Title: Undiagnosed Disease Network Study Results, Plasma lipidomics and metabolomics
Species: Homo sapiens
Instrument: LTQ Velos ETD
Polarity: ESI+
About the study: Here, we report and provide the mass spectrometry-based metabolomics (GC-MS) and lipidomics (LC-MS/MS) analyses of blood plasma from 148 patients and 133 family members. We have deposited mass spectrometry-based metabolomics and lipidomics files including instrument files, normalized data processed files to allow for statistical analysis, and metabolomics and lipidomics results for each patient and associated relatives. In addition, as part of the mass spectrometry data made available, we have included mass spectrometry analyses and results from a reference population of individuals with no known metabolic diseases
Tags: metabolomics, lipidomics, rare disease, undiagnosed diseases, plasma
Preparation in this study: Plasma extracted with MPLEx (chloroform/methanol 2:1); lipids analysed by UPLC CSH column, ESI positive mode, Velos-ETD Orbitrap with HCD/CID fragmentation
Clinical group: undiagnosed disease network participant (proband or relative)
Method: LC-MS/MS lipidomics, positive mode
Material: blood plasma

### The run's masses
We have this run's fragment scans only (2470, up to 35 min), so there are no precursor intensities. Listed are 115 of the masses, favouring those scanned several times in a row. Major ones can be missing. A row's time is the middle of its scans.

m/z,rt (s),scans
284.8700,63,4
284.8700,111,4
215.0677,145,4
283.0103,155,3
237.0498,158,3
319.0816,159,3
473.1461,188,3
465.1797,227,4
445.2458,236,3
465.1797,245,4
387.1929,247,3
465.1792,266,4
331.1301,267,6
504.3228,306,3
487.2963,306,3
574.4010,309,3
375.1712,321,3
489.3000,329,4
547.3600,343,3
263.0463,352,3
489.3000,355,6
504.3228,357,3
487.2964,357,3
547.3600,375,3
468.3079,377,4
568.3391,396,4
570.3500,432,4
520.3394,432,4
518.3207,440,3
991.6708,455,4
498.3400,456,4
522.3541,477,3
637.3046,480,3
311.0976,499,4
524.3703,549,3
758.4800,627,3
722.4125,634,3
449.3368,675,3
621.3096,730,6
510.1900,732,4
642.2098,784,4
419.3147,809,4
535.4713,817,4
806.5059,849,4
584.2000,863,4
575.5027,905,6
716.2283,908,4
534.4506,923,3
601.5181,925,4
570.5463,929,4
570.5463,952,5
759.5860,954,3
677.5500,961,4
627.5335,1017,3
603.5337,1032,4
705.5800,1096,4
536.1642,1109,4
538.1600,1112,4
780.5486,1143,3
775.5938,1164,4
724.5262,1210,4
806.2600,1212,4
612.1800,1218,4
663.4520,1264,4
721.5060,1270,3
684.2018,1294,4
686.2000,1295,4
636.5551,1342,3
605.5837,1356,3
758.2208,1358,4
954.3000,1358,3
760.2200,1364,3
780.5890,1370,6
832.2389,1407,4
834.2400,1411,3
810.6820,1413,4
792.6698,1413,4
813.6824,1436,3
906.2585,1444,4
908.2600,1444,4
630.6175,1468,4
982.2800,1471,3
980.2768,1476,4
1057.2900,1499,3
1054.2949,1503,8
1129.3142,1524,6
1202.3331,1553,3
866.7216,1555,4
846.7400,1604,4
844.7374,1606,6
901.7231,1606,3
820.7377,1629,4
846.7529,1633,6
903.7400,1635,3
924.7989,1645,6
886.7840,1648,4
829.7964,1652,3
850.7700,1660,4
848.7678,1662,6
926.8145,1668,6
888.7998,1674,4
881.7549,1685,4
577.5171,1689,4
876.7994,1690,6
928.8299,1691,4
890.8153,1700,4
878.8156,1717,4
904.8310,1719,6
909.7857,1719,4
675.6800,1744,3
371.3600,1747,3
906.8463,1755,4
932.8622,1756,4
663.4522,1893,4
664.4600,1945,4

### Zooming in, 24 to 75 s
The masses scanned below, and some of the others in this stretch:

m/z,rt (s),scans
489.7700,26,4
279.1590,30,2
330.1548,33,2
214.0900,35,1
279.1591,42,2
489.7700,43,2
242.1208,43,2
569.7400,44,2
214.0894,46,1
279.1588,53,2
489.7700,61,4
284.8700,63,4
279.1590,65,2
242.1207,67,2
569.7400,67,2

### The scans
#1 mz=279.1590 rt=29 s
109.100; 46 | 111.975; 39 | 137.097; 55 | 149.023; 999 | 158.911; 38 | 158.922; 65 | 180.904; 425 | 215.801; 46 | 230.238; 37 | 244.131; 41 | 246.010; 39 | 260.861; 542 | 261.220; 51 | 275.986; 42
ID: Likely formula C16H22O4 ([M+H]+, ion C16H23O4+). Likely class: Benzene and substituted derivatives. A better scan would help confirm this.
Peak formulas, by exact mass: 109.100 = C8H13+ (loss of C8H10O4); 149.023 = C8H5O3+ (loss of C8H18O)
Ranked candidates for C16H22O4 [M+H]+: Dibutyl phthalate, CCCCOC(=O)c1ccccc1C(=O)OCCCC: 0.29; Diisobutyl phthalate, CC(C)COC(=O)c1ccccc1C(=O)OCC(C)C: 0.09; MEHP, CCCCC(CC)COC(=O)c1ccccc1C(=O)O: 0.06; Octyl hydrogen phthalate, CCCCCCCCOC(=O)c1ccccc1C(=O)O: 0.04; not listed: 0.52

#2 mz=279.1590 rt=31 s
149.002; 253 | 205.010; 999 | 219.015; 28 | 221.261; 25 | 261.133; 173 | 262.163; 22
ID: Ion formula probably C16H23O4+. A better scan would help confirm this. Much of the strong signal is not assigned to this ion.

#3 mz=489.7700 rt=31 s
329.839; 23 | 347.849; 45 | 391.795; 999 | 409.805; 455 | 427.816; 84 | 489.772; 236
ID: Reads as inorganic or metal-containing ion.

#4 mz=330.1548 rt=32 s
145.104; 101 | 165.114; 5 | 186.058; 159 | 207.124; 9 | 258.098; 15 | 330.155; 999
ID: Ranked ion formulas (unconfirmed): C16H28NO2S2+, score 0.77. If right, neutral C16H27NO2S2, [M+H]+. Assuming C16H28NO2S2+: assigned ions: 258.098 C12H20NOS2+, 207.124 C10H23S2+, 186.058 C8H12NO2S+, 145.104 C8H17S+.

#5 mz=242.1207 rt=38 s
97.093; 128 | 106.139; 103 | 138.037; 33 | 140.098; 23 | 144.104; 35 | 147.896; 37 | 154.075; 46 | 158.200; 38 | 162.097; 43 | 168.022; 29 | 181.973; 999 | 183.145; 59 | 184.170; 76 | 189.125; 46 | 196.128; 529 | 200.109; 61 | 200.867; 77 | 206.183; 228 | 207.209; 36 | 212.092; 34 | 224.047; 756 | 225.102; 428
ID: Ion formula probably C12H20NO2S+. A better scan would help confirm this. Much of the strong signal is not assigned to this ion.

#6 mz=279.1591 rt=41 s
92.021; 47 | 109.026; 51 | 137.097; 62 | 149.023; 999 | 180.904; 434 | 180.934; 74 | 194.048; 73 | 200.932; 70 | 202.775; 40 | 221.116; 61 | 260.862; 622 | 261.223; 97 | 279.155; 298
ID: Likely formula C16H22O4 ([M+H]+, ion C16H23O4+).

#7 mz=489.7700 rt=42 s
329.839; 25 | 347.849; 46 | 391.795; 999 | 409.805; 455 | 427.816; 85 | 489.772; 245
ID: Reads as inorganic or metal-containing ion.

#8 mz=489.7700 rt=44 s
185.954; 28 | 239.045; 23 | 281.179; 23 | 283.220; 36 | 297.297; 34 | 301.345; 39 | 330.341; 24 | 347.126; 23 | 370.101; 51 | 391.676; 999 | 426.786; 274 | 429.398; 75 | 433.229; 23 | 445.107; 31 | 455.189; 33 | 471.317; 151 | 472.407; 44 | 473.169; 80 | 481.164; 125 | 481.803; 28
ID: Reads as inorganic or metal-containing ion. A better scan would help confirm this.

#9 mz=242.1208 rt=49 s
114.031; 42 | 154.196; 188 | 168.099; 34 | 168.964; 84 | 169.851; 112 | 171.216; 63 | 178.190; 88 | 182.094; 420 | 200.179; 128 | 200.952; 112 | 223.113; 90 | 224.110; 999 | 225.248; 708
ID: Ion formula probably C12H20NO2S+. Much of the strong signal is not assigned to this ion.

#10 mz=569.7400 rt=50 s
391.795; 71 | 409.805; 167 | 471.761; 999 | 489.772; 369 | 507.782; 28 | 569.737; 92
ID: Reads as inorganic or metal-containing ion.

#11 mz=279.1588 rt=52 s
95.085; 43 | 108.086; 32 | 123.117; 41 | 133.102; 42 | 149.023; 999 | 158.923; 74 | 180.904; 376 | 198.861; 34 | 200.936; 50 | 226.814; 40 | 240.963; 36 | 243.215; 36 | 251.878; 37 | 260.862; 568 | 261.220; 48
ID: Likely formula C16H22O4 ([M+H]+, ion C16H23O4+).
Peak formulas, by exact mass: 95.085 = C7H11+ (loss of C9H12O4); 123.117 = C9H15+ (loss of C7H8O4); 133.102 = C10H13+ (loss of C6H10O4); 149.023 = C8H5O3+ (loss of C8H18O)

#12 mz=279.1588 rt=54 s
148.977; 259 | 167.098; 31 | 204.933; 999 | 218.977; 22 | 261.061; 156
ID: Ion formula probably C16H23O4+. A better scan would help confirm this. Much of the strong signal is not assigned to this ion.

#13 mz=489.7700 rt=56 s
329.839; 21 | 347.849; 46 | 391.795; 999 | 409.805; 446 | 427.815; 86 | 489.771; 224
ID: Reads as inorganic or metal-containing ion.

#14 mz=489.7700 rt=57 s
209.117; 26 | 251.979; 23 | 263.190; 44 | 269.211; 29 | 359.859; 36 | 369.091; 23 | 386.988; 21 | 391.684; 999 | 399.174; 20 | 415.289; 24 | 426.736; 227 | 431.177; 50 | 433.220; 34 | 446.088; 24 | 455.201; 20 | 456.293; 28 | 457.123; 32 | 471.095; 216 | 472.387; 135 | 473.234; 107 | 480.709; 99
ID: Reads as inorganic or metal-containing ion. A better scan would help confirm this.

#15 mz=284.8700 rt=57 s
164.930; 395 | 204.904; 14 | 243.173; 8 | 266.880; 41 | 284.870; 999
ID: Reads as inorganic or metal-containing ion.

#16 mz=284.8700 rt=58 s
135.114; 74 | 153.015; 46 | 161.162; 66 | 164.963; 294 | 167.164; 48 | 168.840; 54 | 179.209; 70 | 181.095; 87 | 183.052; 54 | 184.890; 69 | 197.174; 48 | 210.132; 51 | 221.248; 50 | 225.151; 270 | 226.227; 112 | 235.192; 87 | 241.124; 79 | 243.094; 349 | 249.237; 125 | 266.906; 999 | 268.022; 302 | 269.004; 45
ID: Reads as inorganic or metal-containing ion. A better scan would help confirm this.

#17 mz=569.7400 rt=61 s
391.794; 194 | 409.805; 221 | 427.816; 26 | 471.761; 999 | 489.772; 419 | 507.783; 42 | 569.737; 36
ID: Reads as inorganic or metal-containing ion.

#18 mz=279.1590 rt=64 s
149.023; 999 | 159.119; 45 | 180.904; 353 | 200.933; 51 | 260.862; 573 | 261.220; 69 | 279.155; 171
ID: Likely formula C16H22O4 ([M+H]+, ion C16H23O4+). Likely class: Benzene and substituted derivatives.
Peak formulas, by exact mass: 149.023 = C8H5O3+ (loss of C8H18O)

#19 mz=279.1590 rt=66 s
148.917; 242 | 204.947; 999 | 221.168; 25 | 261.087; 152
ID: Ion formula probably C16H23O4+. A better scan would help confirm this. Much of the strong signal is not assigned to this ion.

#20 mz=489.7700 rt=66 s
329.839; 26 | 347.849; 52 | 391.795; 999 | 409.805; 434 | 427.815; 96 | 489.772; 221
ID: Reads as inorganic or metal-containing ion.

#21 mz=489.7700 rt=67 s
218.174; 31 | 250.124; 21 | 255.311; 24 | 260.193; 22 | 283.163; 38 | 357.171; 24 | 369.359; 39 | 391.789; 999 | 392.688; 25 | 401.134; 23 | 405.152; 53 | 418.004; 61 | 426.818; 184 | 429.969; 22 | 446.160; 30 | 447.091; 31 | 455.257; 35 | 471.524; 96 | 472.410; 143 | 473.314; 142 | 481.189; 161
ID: Reads as inorganic or metal-containing ion. A better scan would help confirm this.

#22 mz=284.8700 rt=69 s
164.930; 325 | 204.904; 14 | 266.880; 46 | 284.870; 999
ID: Reads as inorganic or metal-containing ion.

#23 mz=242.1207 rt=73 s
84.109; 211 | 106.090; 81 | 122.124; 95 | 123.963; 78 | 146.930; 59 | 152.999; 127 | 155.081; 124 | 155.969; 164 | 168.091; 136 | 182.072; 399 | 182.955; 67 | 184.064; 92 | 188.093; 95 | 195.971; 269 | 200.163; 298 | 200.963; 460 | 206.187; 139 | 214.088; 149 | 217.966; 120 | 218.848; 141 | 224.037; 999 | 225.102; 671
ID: Ion formula probably C12H20NO2S+. A better scan would help confirm this. Much of the strong signal is not assigned to this ion.

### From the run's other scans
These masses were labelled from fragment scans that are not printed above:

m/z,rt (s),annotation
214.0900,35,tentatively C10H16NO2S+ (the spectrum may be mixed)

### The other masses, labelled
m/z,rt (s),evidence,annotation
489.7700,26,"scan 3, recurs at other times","probably an inorganic or metal-containing ion (perhaps background, or a peak's tail)"
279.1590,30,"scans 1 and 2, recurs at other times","probably C16H22O4 [M+H]+ (perhaps background, or a peak's tail)"
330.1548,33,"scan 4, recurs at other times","unassigned (perhaps background, or a peak's tail)"
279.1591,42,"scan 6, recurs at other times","probably C16H22O4 [M+H]+ (perhaps background, or a peak's tail)"
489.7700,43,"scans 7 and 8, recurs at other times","probably an inorganic or metal-containing ion (perhaps background, or a peak's tail)"
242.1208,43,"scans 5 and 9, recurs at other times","tentatively C12H20NO2S+ (the spectrum may be mixed) (perhaps background, or a peak's tail)"
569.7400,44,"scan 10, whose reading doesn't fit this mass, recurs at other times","unassigned (perhaps background, or a peak's tail)"
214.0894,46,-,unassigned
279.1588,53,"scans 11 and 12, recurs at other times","probably C16H22O4 [M+H]+ (perhaps background, or a peak's tail)"
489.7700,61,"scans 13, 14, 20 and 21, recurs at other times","probably an inorganic or metal-containing ion (perhaps background, or a peak's tail)"
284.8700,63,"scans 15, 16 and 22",probably an inorganic or metal-containing ion
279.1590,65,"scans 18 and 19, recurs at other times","probably C16H22O4 [M+H]+ (perhaps background, or a peak's tail)"
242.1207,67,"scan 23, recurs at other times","tentatively C12H20NO2S+ (the spectrum may be mixed) (perhaps background, or a peak's tail)"
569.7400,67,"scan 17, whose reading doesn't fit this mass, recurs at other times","unassigned (perhaps background, or a peak's tail)"